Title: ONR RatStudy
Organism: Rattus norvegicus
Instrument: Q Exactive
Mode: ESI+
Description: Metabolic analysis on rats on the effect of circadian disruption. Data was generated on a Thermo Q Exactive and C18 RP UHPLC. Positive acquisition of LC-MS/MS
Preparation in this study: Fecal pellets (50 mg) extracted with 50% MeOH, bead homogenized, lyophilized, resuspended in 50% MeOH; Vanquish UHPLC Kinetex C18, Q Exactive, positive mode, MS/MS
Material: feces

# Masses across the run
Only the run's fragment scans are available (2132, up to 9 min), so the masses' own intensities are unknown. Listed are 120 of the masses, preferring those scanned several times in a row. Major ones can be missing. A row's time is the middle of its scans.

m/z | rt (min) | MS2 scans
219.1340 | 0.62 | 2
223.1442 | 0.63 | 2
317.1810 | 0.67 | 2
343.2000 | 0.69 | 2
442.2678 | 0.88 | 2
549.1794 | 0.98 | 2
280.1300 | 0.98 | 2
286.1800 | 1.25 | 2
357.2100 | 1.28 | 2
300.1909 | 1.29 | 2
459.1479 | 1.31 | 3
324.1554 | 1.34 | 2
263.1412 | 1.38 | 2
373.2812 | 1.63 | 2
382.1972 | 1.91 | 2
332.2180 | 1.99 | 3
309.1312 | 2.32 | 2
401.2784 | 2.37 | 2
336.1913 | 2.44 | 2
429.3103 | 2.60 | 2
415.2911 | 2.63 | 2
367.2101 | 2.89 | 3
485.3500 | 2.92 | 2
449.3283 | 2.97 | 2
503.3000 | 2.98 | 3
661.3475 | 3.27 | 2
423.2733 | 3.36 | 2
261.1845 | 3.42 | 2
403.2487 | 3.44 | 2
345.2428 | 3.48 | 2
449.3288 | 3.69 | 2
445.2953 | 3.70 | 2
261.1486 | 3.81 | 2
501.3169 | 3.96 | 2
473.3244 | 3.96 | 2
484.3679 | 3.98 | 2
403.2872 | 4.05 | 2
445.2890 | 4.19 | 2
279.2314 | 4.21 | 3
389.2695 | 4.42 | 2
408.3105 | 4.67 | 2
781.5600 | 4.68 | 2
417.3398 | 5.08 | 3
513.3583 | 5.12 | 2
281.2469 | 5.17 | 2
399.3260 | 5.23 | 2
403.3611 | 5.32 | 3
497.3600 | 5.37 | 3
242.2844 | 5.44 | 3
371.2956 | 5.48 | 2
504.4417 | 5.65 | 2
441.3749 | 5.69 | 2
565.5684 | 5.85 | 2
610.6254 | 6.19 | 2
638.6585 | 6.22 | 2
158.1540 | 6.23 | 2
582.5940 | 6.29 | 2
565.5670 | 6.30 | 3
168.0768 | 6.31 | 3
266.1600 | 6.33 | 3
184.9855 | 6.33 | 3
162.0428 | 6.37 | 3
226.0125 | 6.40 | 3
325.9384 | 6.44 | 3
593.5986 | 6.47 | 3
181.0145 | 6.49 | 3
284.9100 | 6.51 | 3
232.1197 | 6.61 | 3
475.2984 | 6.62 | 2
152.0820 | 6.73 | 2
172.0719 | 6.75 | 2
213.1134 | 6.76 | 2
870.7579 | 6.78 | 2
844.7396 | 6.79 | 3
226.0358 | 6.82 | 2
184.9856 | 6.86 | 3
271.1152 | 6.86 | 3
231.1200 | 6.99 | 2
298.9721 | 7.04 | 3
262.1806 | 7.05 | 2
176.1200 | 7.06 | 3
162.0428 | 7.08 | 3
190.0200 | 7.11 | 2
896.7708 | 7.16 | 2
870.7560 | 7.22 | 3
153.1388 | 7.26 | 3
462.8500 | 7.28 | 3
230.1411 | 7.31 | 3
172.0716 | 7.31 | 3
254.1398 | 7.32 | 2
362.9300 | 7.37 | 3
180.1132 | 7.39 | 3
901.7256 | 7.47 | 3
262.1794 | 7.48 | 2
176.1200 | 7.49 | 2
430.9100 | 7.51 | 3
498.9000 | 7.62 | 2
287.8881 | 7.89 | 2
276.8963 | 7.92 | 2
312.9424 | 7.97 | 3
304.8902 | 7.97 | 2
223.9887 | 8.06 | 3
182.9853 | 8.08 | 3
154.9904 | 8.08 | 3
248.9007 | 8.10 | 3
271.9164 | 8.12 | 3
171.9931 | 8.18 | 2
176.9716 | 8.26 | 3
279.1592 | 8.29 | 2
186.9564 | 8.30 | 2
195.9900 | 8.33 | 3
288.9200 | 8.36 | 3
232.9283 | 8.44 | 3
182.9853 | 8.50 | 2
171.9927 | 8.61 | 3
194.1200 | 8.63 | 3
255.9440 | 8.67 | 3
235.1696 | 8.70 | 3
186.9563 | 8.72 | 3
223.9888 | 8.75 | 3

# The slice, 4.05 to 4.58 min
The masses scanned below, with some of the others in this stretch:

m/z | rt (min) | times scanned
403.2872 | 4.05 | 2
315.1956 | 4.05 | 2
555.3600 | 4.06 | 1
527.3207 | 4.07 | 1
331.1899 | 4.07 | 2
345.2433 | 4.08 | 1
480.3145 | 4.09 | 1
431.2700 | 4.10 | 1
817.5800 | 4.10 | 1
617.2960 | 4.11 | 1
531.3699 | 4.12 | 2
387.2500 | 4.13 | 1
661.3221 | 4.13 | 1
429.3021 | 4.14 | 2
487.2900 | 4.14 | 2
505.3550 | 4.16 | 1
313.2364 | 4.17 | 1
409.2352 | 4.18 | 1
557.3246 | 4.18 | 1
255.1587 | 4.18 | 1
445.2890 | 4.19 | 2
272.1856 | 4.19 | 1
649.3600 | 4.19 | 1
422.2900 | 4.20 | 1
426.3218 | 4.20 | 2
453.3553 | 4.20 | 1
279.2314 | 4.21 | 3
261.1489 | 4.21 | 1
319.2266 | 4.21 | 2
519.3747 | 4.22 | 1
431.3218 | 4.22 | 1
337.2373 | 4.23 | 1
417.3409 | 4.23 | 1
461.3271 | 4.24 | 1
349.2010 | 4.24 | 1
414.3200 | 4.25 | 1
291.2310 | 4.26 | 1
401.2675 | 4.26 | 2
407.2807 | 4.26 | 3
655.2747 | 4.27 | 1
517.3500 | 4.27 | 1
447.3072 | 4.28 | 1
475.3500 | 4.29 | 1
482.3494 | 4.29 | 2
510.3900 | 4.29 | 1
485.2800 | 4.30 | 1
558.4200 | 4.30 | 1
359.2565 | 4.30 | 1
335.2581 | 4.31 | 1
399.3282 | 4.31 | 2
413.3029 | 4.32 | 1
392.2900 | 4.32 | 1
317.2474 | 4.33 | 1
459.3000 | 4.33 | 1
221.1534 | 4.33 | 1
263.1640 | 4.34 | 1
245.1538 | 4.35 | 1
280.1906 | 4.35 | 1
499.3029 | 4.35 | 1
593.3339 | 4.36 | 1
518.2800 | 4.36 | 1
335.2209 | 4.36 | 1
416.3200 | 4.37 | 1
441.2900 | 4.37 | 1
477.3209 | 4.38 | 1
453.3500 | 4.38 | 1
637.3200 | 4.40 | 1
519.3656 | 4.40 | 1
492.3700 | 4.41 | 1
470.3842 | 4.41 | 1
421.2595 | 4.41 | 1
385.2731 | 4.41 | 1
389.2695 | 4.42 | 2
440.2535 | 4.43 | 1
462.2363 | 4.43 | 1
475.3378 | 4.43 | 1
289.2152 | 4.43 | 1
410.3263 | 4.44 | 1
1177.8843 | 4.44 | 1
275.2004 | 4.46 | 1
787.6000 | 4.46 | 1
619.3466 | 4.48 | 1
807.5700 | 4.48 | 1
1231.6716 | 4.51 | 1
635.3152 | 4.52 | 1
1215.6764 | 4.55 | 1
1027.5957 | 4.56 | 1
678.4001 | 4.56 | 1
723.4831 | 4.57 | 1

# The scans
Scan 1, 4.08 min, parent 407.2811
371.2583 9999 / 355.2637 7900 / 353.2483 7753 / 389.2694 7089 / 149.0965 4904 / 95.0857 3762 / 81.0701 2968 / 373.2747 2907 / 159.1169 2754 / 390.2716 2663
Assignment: Level 3: C24H38O5 | [M+H]+ | CC(CCC(=O)O)C1CCC2C3C(=O)C(O)C4CC(O)CCC4(C)C3CCC12C or isomer Could also be 3-alpha-7-beta-12-keto (CC(CCC(=O)O)C1CCC2C3C(O)CC4CC(O)CCC4(C)C3CC(=O)C12C).
Fragment ions:
  81.0701 C6H9+
  95.0857 C7H11+
  159.1169 C12H15+
  353.2483 C24H33O2+
  371.2583 C24H35O3+
  389.2694 C24H37O4+

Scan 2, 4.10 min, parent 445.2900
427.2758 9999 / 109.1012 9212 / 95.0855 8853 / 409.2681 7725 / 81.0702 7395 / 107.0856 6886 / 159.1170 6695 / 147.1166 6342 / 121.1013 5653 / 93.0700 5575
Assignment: Neutral losses: 2 H2O to 409.2681. Small ions: 159.1170 C12H15+, 147.1166 C11H15+, 121.1013 C9H13+, 109.1012 C8H13+, 107.0856 C8H11+, 95.0855 C7H11+, 93.0700 C7H9+, 81.0702 C6H9+.

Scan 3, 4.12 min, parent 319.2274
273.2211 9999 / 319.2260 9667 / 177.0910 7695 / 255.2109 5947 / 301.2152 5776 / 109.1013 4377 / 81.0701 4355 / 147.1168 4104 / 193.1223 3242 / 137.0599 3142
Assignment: Likely formula C20H30O3 ([M+H]+, ion C20H31O3+). Likely class: Prenol lipids.
Possible structures (probability):
  Isosteviol, CC12CCC3C(CCC4C(C)(C(=O)O)CCCC34C)(CC1=O)C2 as [M+H]+ 12%
  Steviol, C=C1CC23CCC4C(C)(C(=O)O)CCCC4(C)C2CCC1(O)C3 as [M+H]+ 9%
  C=C1CCC2C(C)(C(=O)O)CCCC2(C)C1CCC(=CCO)CO as [M+H-H2O]+ 7%
  CC(C)C1=CC2(O)CCC3C(C)(C)CCCC34C(=O)OC24CC1 as [M+H]+ 5%
  other 67%
Fragment ions:
  81.0701 C6H9+
  109.1013 C8H13+
  137.0599 C8H9O2+
  147.1168 C11H15+
  177.0910 C11H13O2+
  193.1223 C12H17O2+
  255.2109 C19H27+
  273.2211 C19H29O+
  301.2152 C20H29O2+
  319.2260 C20H31O3+ precursor

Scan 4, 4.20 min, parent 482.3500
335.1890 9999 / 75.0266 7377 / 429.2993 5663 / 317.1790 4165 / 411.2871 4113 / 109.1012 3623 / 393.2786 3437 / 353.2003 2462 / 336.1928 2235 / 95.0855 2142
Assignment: Likely formula C27H44O6 ([M+NH4]+, ion C27H48NO6+). A better scan would help confirm this.
Possible structures for C27H44O6 [M+NH4]+ (probability):
  CC(CC=CC(CO)C(=O)O)C1CCC2C3C(O)CC4CC(O)CCC4(C)C3CC(O)C12C 17%
  CC(=CCCC(C)C1CCC2C3C(O)CC4CC(O)CC(O)C4(C)C3CC(O)C12C)C(=O)O 3%
  other 80%
Fragment ions:
  95.0855 C7H11+
  109.1012 C8H13+
  393.2786 C27H37O2+
  411.2871 C27H39O3+
  429.2993 C27H41O4+

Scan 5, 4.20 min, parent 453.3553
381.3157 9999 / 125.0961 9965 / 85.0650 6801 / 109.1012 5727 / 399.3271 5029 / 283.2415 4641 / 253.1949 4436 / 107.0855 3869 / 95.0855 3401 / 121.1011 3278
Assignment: [M+H]+ of C27H48O5. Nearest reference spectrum 5beta-Bufol, CC(CCCC(C)(O)CO)C1CCC2C3C(O)CC4CC(O)CCC4(C)C3CC(O)C12C; the fit is partial, so an isomer is as likely. The spectrum does not separate it from CC(CO)C(O)CCC(C)C1CCC2C3C(O)CC4CC(O)CCC4(C)C3CC(O)C12C. Class: Lipids and lipid-like molecules > Steroids and steroid derivatives.
Fragment ions:
  95.0855 C7H11+
  107.0855 C8H11+
  109.1012 C8H13+
  121.1011 C9H13+
  381.3157 C27H41O+
  399.3271 C27H43O2+

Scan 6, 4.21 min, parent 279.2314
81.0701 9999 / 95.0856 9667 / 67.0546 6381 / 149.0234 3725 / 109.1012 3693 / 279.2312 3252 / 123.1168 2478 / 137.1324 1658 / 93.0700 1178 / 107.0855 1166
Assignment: Composition C18H31O2+; not identified further. Likely class: Fatty Acyls.
Fragment ions:
  67.0546 C5H7+
  81.0701 C6H9+
  93.0700 C7H9+
  95.0856 C7H11+
  107.0855 C8H11+
  109.1012 C8H13+
  123.1168 C9H15+
  137.1324 C10H17+
  279.2312 C18H31O2+ precursor

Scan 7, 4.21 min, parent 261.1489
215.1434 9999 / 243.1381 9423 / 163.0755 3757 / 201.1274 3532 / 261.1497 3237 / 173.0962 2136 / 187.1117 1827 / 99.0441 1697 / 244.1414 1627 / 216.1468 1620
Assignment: Composition C16H21O3+; not identified further.
Fragment ions:
  99.0441 C5H7O2+
  163.0755 C10H11O2+
  173.0962 C12H13O+
  187.1117 C13H15O+
  201.1274 C14H17O+
  215.1434 C15H19O+
  243.1381 C16H19O2+
  261.1497 C16H21O3+ precursor

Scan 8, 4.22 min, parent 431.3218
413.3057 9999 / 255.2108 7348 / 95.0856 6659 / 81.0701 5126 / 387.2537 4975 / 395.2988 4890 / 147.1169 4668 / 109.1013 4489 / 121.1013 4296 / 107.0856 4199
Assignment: Small ions: 147.1169 C11H15+, 121.1013 C9H13+, 109.1013 C8H13+, 107.0856 C8H11+, 95.0856 C7H11+, 81.0701 C6H9+.

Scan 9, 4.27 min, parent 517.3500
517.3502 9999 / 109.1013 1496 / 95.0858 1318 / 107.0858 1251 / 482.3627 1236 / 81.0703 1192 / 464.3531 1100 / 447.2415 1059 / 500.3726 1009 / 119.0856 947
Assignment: Likely formula C29H50O6 ([M+Na]+, ion C29H50NaO6+). A better scan would help confirm this.
Possible structures for C29H50O6 [M+Na]+ (probability):
  28-homobrassinolide, CCC(C(C)C)C(O)C(O)C(C)C1CCC2C3COC(=O)C4CC(O)C(O)CC4(C)C3CCC12C 8%
  CC(C(O)C(O)C(C)C(C)(C)C)C1CCC2C3COC(=O)C4CC(O)C(O)CC4(C)C3CCC12C 3%
  other 89%
Fragment ions:
  81.0703 C6H9+
  95.0858 C7H11+
  107.0858 C8H11+
  109.1013 C8H13+
  119.0856 C9H11+
  517.3502 C29H50NaO6+ precursor

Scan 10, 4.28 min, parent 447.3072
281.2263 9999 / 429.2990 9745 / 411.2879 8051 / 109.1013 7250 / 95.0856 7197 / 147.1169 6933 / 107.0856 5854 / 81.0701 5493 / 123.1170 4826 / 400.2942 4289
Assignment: Composition C27H43O5+; not identified further. Likely class: Steroids and steroid derivatives.
Fragment ions:
  81.0701 C6H9+
  95.0856 C7H11+
  107.0856 C8H11+
  109.1013 C8H13+
  123.1170 C9H15+
  147.1169 C11H15+
  281.2263 C21H29+
  411.2879 C27H39O3+
  429.2990 C27H41O4+

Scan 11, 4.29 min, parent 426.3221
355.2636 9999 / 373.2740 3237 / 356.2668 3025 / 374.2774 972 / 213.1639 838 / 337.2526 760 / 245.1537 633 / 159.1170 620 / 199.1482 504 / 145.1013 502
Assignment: Neutral formula C24H40O5 ([M+NH4]+); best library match cholic acid, SMILES CC(CCC(=O)O)C1CCC2C3C(O)CC4CC(O)CCC4(C)C3CC(O)C12C.
Fragment ions:
  145.1013 C11H13+
  159.1170 C12H15+
  199.1482 C15H19+
  213.1639 C16H21+
  337.2526 C24H33O+
  355.2636 C24H35O2+
  373.2740 C24H37O3+

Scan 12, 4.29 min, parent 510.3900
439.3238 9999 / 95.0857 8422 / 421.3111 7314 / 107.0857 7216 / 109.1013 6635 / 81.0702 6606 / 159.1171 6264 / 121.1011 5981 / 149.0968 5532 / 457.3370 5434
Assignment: Small ions: 159.1171 C12H15+, 149.0968 C10H13O+, 121.1011 C9H13+, 109.1013 C8H13+, 107.0857 C8H11+, 95.0857 C7H11+, 81.0702 C6H9+. Formula candidates: C26H57NO6P+ 0.27.

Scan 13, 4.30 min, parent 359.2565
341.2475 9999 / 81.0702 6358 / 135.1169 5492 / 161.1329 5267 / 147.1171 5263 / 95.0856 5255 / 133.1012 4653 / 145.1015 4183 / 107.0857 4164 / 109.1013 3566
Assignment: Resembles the [M+H-H2O]+ spectrum of Deoxycholic acid (CC(CCC(=O)O)C1CCC2C3CCC4CC(O)CCC4(C)C3CC(O)C12C, m/z 375.2894); the precursor differs by -CH4. That gives C23H35O3+. The scaffold is a hypothesis.
Fragment ions:
  81.0702 C6H9+
  95.0856 C7H11+
  107.0857 C8H11+
  109.1013 C8H13+
  133.1012 C10H13+
  135.1169 C10H15+
  145.1015 C11H13+
  147.1171 C11H15+
  161.1329 C12H17+
  341.2475 C23H33O2+

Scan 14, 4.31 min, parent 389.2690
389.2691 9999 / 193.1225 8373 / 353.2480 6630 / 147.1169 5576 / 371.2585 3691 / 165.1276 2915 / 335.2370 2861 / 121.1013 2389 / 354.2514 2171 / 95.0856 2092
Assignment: Level 3: related to the [M+H-H2O]+ ion of ChenoDeoxyCholic acid, CC(CCC(=O)O)C1CCC2C3C(O)CC4CC(O)CCC4(C)C3CCC12C, with +O -H2 (+13.9793 Da). Ion formula C24H37O4+. Treat the relationship as a lead only.
Fragment ions:
  95.0856 C7H11+
  121.1013 C9H13+
  147.1169 C11H15+
  165.1276 C11H17O+
  193.1225 C12H17O2+
  335.2370 C24H31O+
  353.2480 C24H33O2+
  371.2585 C24H35O3+
  389.2691 C24H37O4+ precursor

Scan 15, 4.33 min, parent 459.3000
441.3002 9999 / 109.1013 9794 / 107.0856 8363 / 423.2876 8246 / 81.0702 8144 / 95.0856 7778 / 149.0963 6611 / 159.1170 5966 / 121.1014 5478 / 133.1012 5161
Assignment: Small ions: 159.1170 C12H15+, 133.1012 C10H13+, 121.1014 C9H13+, 109.1013 C8H13+, 107.0856 C8H11+, 95.0856 C7H11+, 81.0702 C6H9+.

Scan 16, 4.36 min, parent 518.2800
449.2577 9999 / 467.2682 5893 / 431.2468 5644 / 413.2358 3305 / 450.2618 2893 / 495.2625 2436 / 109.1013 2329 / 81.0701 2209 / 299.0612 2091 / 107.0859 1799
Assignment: Small ions: 109.1013 C8H13+, 107.0859 C8H11+, 81.0701 C6H9+.

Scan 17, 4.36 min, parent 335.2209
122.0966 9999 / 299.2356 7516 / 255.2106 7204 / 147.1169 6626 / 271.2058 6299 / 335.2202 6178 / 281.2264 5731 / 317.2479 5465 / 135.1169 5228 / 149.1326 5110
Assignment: Ion formula probably C20H31O4+.
Fragment ions:
  135.1169 C10H15+
  147.1169 C11H15+
  149.1326 C11H17+
  255.2106 C19H27+
  271.2058 C19H27O+
  335.2202 C20H31O4+ precursor

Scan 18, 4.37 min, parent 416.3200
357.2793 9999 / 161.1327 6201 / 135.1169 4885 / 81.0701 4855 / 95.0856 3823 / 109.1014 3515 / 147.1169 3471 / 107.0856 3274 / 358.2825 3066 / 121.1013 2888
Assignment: Small ions: 161.1327 C12H17+, 147.1169 C11H15+, 135.1169 C10H15+, 121.1013 C9H13+, 109.1014 C8H13+, 107.0856 C8H11+, 95.0856 C7H11+, 81.0701 C6H9+.

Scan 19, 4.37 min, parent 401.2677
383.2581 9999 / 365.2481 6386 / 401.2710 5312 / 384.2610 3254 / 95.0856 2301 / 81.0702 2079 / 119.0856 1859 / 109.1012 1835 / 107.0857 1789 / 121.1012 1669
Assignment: Composition C25H37O4+; not identified further.
Fragment ions:
  81.0702 C6H9+
  95.0856 C7H11+
  107.0857 C8H11+
  109.1012 C8H13+
  119.0856 C9H11+
  121.1012 C9H13+
  365.2481 C25H33O2+
  383.2581 C25H35O3+
  401.2710 C25H37O4+ precursor

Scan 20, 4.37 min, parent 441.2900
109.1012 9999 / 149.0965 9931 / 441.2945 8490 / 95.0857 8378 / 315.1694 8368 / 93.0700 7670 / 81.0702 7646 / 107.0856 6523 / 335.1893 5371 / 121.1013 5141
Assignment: Small ions: 149.0965 C10H13O+, 121.1013 C9H13+, 109.1012 C8H13+, 107.0856 C8H11+, 95.0857 C7H11+, 93.0700 C7H9+, 81.0702 C6H9+. Formula candidates: C30H37N2O+ 0.31.

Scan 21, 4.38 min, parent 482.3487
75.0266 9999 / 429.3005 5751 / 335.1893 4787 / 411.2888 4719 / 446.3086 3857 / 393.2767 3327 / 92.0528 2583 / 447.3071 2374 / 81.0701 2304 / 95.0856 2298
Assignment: Ion formula probably C27H48NO6+.
Fragment ions:
  81.0701 C6H9+
  95.0856 C7H11+
  393.2767 C27H37O2+
  411.2888 C27H39O3+
  429.3005 C27H41O4+

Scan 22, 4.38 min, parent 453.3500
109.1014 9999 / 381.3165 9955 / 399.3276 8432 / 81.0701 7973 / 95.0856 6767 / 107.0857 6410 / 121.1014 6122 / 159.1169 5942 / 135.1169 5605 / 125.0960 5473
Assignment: Small ions: 159.1169 C12H15+, 135.1169 C10H15+, 121.1014 C9H13+, 109.1014 C8H13+, 107.0857 C8H11+, 95.0856 C7H11+, 81.0701 C6H9+. Formula candidates: C29H45N2O2+ 0.10.

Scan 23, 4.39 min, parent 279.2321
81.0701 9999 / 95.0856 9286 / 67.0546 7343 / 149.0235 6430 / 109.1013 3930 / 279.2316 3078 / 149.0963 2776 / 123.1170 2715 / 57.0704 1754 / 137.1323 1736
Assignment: Composition C18H31O2+; not identified further.
Fragment ions:
  57.0704 C4H9+
  67.0546 C5H7+
  81.0701 C6H9+
  95.0856 C7H11+
  109.1013 C8H13+
  123.1170 C9H15+
  137.1323 C10H17+
  149.0963 C10H13O+
  279.2316 C18H31O2+ precursor

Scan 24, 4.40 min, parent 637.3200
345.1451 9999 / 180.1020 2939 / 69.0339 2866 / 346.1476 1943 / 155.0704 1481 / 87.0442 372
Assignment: Ion formula probably C34H45N4O8+.
Fragment ions:
  69.0339 C4H5O+
  155.0704 C8H11O3+
  180.1020 C10H14NO2+
  345.1451 C18H21N2O5+

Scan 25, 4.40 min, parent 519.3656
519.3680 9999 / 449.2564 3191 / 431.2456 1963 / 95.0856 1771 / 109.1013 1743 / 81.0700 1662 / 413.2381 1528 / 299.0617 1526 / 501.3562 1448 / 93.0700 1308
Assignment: Likely formula C29H52O6 ([M+Na]+, ion C29H52NaO6+).
Fragment ions:
  81.0700 C6H9+
  93.0700 C7H9+
  95.0856 C7H11+
  109.1013 C8H13+
  501.3562 C29H50NaO5+
  519.3680 C29H52NaO6+ precursor

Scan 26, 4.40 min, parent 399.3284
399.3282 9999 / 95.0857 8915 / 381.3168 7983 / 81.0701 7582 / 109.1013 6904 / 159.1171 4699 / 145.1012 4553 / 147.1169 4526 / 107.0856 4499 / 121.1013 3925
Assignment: Ion formula probably C27H43O2+.
Fragment ions:
  81.0701 C6H9+
  95.0857 C7H11+
  107.0856 C8H11+
  109.1013 C8H13+
  121.1013 C9H13+
  145.1012 C11H13+
  147.1169 C11H15+
  159.1171 C12H15+
  381.3168 C27H41O+
  399.3282 C27H43O2+ precursor

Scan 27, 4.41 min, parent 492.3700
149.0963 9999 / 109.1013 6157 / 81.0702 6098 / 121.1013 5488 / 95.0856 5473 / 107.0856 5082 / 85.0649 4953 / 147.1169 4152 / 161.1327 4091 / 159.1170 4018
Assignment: Likely formula C29H46O5 ([M+NH4]+, ion C29H50NO5+).
Fragment ions:
  81.0702 C6H9+
  85.0649 C5H9O+
  95.0856 C7H11+
  107.0856 C8H11+
  109.1013 C8H13+
  121.1013 C9H13+
  147.1169 C11H15+
  149.0963 C10H13O+
  159.1170 C12H15+
  161.1327 C12H17+

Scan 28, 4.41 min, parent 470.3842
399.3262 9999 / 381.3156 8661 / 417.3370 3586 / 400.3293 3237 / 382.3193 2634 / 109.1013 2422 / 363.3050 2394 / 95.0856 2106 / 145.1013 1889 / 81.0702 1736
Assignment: Likely formula C27H48O5 ([M+NH4]+, ion C27H52NO5+). Likely class: Steroids and steroid derivatives.
Possible structures for C27H48O5 [M+NH4]+ (probability):
  5beta-Bufol, CC(CCCC(C)(O)CO)C1CCC2C3C(O)CC4CC(O)CCC4(C)C3CC(O)C12C 14%
  5b-Cholestane-3a,7a,12a,24,25-pentol, CC(CCC(O)C(C)(C)O)C1CCC2C3C(O)CC4CC(O)CCC4(C)C3CC(O)C12C 8%
  5b-Cholestane-3a,7a,12a,23R,25-pentol, CC(CC(O)CC(C)(C)O)C1CCC2C3C(O)CC4CC(O)CCC4(C)C3CC(O)C12C 5%
  5beta-cholestane-3alpha,7alpha,12alpha,24,26-pentol, CC(CO)C(O)CCC(C)C1CCC2C3C(O)CC4CC(O)CCC4(C)C3CC(O)C12C 4%
  other 69%
Fragment ions:
  81.0702 C6H9+
  95.0856 C7H11+
  109.1013 C8H13+
  145.1013 C11H13+
  381.3156 C27H41O+
  399.3262 C27H43O2+
  417.3370 C27H45O3+

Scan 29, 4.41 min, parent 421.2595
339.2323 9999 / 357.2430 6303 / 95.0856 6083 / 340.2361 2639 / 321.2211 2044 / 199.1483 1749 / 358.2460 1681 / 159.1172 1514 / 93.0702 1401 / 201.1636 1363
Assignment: Composition C24H37O6+; not identified further. Likely class: Steroids and steroid derivatives.
Fragment ions:
  93.0702 C7H9+
  95.0856 C7H11+
  159.1172 C12H15+
  199.1483 C15H19+
  201.1636 C15H21+
  321.2211 C23H29O+
  339.2323 C23H31O2+
  357.2430 C23H33O3+

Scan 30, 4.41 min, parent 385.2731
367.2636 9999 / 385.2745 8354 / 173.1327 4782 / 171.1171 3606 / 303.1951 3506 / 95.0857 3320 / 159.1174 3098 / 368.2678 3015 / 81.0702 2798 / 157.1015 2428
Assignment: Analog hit: trihydroxycholestanoic acid | CC(CCCC(C)C1CCC2C3C(O)CC4CC(O)CCC4(C)C3CC(O)C12C)C(=O)O | [M+H-2H2O]+ | delta -30.0470 | -C2H6. That gives C25H37O3+. Treat the relationship as a lead only.
Fragment ions:
  95.0857 C7H11+
  157.1015 C12H13+
  159.1174 C12H15+
  171.1171 C13H15+
  173.1327 C13H17+
  367.2636 C25H35O2+
  385.2745 C25H37O3+ precursor

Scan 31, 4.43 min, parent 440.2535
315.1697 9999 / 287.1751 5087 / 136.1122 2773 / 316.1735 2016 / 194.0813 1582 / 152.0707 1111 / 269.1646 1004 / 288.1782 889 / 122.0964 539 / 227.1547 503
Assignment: Ion formula probably C25H34N3O4+. This spectrum alone may not be enough to confirm it.
Fragment ions:
  122.0964 C8H12N+
  136.1122 C9H14N+
  152.0707 C8H10NO2+
  194.0813 C10H12NO3+
  227.1547 C15H19N2+
  269.1646 C17H21N2O+
  287.1751 C17H23N2O2+
  315.1697 C18H23N2O3+

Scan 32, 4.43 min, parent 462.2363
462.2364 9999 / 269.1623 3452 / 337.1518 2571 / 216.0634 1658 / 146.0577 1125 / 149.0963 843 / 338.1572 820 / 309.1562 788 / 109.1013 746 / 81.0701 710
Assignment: Small ions: 109.1013 C8H13+, 81.0701 C6H9+.

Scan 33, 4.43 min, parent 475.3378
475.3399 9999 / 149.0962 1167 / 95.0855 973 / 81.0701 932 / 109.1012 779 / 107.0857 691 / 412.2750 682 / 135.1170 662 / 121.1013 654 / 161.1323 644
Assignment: Elutes with scan 28, and the two masses fit one molecule, C27H48O5, as [M+NH4]+ there and [M+Na]+ here. So this ion is probably C27H48NaO5+.
Fragment ions:
  81.0701 C6H9+
  95.0855 C7H11+
  107.0857 C8H11+
  109.1012 C8H13+
  121.1013 C9H13+
  135.1170 C10H15+
  149.0962 C10H13O+
  161.1323 C12H17+
  475.3399 C27H48NaO5+ precursor

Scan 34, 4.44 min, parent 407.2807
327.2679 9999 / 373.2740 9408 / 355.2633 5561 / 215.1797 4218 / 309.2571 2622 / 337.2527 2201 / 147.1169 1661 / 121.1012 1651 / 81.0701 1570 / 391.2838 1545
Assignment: Level 3: related to the [M+H]+ ion of methyl (3alpha)-3-hydroxy-12-oxocholan-24-oate, COC(=O)CCC(C)C1CCC2C3CCC4CC(O)CCC4(C)C3CC(=O)C12C, with +O -CH2 (+1.9793 Da). So [M+H]+ of C24H38O5. Treat the relationship as a lead only.
Fragment ions:
  81.0701 C6H9+
  121.1012 C9H13+
  147.1169 C11H15+
  215.1797 C16H23+
  309.2571 C23H33+
  327.2679 C23H35O+

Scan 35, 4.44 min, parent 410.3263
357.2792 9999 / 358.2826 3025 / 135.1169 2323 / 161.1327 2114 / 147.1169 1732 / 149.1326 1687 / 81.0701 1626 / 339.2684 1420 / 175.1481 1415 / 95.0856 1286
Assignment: Likely Deoxycholic acid, CC(CCC(=O)O)C1CCC2C3CCC4CC(O)CCC4(C)C3CC(O)C12C or a close isomer (C24H40O4, [M+NH4]+). Likely class: Steroids and steroid derivatives.
Possible structures for C24H40O4 [M+NH4]+ (probability):
  Deoxycholic acid, CC(CCC(=O)O)C1CCC2C3CCC4CC(O)CCC4(C)C3CC(O)C12C 41%
  Hyodeoxycholic acid, CC(CCC(=O)O)C1CCC2C3CC(O)C4CC(O)CCC4(C)C3CCC12C 8%
  ChenoDeoxyCholic acid, CC(CCC(=O)O)C1CCC2C3C(O)CC4CC(O)CCC4(C)C3CCC12C 8%
  CC(CCC(=O)O)C1CCC2C3CCC4CC(O)CCC4(C)C3C(O)CC12C 4%
  11beta,12beta-Dihydroxy-5beta-cholan-24-oic Acid, CC(CCC(=O)O)C1CCC2C3CCC4CCCCC4(C)C3C(O)C(O)C12C 4%
  other 35%
Fragment ions:
  81.0701 C6H9+
  95.0856 C7H11+
  135.1169 C10H15+
  147.1169 C11H15+
  149.1326 C11H17+
  161.1327 C12H17+
  175.1481 C13H19+
  339.2684 C24H35O+
  357.2792 C24H37O2+

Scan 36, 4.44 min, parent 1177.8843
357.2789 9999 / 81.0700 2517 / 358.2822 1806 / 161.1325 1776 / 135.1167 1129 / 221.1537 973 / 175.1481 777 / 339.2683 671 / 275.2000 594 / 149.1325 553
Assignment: Small ions: 161.1325 C12H17+, 149.1325 C11H17+, 135.1167 C10H15+, 81.0700 C6H9+.

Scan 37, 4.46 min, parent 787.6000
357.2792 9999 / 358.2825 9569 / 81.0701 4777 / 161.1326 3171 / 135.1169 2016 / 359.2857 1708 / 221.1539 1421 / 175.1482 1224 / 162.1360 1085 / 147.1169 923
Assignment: Composition C48H81O8+; not identified further. What was isolated is the M+2 isotope of that ion.

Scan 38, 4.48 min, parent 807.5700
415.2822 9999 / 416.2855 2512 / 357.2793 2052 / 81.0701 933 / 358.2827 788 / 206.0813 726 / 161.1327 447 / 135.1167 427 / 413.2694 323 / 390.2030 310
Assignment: Comes out with scan 35, and the two masses fit one molecule, C24H40O4, as [M+NH4]+ there and [2M+Na]+ here. So this ion is probably C48H80NaO8+.
Fragment ions:
  81.0701 C6H9+
  135.1167 C10H15+
  161.1327 C12H17+
  357.2793 C24H37O2+

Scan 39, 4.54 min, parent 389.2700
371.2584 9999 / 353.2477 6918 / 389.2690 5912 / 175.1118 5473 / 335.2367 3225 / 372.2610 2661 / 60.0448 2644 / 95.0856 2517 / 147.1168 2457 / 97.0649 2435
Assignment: Composition C24H37O4+; not identified further. Likely class: Steroids and steroid derivatives.
Fragment ions:
  95.0856 C7H11+
  97.0649 C6H9O+
  147.1168 C11H15+
  175.1118 C12H15O+
  335.2367 C24H31O+
  353.2477 C24H33O2+
  371.2584 C24H35O3+
  389.2690 C24H37O4+ precursor

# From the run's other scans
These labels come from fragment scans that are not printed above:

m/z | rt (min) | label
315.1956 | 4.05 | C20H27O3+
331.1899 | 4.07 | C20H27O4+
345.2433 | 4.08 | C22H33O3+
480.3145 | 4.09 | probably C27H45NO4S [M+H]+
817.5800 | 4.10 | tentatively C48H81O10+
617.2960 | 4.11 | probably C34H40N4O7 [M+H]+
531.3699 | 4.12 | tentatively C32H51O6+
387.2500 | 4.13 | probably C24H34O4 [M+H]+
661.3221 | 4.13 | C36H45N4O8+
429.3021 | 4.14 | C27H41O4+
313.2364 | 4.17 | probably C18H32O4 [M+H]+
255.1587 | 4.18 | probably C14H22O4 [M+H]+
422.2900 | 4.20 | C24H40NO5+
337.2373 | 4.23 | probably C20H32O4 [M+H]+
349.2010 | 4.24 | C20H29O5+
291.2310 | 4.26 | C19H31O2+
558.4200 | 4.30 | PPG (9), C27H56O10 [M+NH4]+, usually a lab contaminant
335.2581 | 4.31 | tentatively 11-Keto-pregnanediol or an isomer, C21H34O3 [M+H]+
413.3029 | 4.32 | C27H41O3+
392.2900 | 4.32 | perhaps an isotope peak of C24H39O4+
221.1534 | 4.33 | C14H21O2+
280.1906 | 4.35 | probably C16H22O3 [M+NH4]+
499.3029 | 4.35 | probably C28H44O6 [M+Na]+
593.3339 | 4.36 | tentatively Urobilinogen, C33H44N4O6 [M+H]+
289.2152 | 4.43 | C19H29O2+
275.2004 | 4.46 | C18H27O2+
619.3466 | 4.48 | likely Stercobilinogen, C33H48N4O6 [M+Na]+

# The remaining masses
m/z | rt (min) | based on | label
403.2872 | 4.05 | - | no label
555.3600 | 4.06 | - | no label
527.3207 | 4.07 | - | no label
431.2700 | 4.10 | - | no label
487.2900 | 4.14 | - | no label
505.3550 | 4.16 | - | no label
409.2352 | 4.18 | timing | probably [M+Na]+ of the molecule that gives 387.2500 (C24H34O4)
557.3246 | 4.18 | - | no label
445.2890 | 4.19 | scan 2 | no label
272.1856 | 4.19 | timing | probably [M+NH4]+ of the molecule that gives 255.1587 (C14H22O4)
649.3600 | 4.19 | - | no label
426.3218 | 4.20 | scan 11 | putatively cholic acid, C24H40O5 [M+NH4]+
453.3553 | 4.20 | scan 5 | tentatively 5beta-Bufol or an isomer, C27H48O5 [M+H]+
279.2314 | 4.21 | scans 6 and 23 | C18H31O2+
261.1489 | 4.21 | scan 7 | C16H21O3+
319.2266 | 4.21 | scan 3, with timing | probably [M+H-H2O]+ of the molecule that gives 337.2373 (C20H32O4)
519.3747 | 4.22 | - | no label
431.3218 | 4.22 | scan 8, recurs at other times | no label (perhaps background, or a peak's tail)
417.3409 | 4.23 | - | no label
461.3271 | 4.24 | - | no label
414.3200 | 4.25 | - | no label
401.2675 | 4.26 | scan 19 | C25H37O4+
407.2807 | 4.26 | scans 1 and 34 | tentatively CC(CCC(=O)O)C1CCC2C3C(=O)C(O)C4CC(O)CCC4(C)C3CCC12C or an isomer, C24H38O5 [M+H]+
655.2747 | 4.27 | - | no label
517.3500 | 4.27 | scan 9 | probably C29H50O6 [M+Na]+
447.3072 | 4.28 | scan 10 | C27H43O5+
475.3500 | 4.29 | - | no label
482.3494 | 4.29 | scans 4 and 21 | probably C27H44O6 [M+NH4]+
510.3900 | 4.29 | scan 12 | no label
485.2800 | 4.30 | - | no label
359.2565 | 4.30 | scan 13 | C23H35O3+
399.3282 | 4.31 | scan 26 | tentatively C27H43O2+
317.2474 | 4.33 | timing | probably [M+H-H2O]+ of the molecule that gives 335.2581 (tentatively 11-Keto-pregnanediol or an isomer)
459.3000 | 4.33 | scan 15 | no label
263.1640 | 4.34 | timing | probably [M+H]+ of the molecule that gives 280.1906 (C16H22O3)
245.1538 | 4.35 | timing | probably [M+H-H2O]+ of the molecule that gives 280.1906 (C16H22O3)
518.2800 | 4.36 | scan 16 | no label
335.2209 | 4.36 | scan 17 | tentatively C20H31O4+
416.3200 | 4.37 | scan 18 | no label
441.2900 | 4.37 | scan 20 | no label
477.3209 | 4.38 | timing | probably [M+H]+ of the molecule that gives 499.3029 (C28H44O6)
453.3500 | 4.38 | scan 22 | no label
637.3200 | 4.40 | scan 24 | tentatively C34H45N4O8+
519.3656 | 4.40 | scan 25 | probably C29H52O6 [M+Na]+
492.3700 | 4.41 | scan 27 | probably C29H46O5 [M+NH4]+
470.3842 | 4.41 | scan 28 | probably C27H48O5 [M+NH4]+
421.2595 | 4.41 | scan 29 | C24H37O6+
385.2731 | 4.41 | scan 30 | C25H37O3+
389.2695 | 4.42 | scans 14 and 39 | C24H37O4+
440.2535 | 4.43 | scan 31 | tentatively C25H34N3O4+
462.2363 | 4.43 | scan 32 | no label
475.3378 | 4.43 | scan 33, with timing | probably [M+Na]+ of the molecule that gives 470.3842 (C27H48O5)
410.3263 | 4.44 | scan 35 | likely Deoxycholic acid or an isomer, C24H40O4 [M+NH4]+
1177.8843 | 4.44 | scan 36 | no label
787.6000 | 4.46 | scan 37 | perhaps an isotope peak of C48H81O8+
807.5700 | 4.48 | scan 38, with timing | probably [2M+Na]+ of the molecule that gives 410.3263 (likely Deoxycholic acid or an isomer)
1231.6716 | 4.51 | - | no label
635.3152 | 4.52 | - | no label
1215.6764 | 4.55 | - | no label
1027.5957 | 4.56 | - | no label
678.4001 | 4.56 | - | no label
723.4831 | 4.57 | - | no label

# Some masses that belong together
- At 4.13 min, 2 masses probably come from one molecule, C24H34O4: 387.2500 [M+H]+ and 409.2352 [M+Na]+.
- At 4.18 min, 2 masses probably come from one molecule, C14H22O4: 255.1587 [M+H]+ and 272.1856 [M+NH4]+.
- At 4.23 min, 2 masses probably come from one molecule, C20H32O4: 337.2373 [M+H]+ and 319.2266 [M+H-H2O]+.
- At 4.31 min, 2 masses probably come from one molecule, tentatively 11-Keto-pregnanediol or an isomer (C21H34O3): 335.2581 [M+H]+ and 317.2474 [M+H-H2O]+.
- At 4.35 min, 3 masses probably come from one molecule, C16H22O3: 280.1906 [M+NH4]+, 263.1640 [M+H]+ and 245.1538 [M+H-H2O]+.
- At 4.35 min, 2 masses probably come from one molecule, C28H44O6: 499.3029 [M+Na]+ and 477.3209 [M+H]+.
- At 4.41 min, 2 masses probably come from one molecule, C27H48O5: 470.3842 [M+NH4]+ and 475.3378 [M+Na]+.
- At 4.44 min, 2 masses probably come from one molecule, likely Deoxycholic acid or an isomer (C24H40O4): 410.3263 [M+NH4]+ and 807.5700 [2M+Na]+.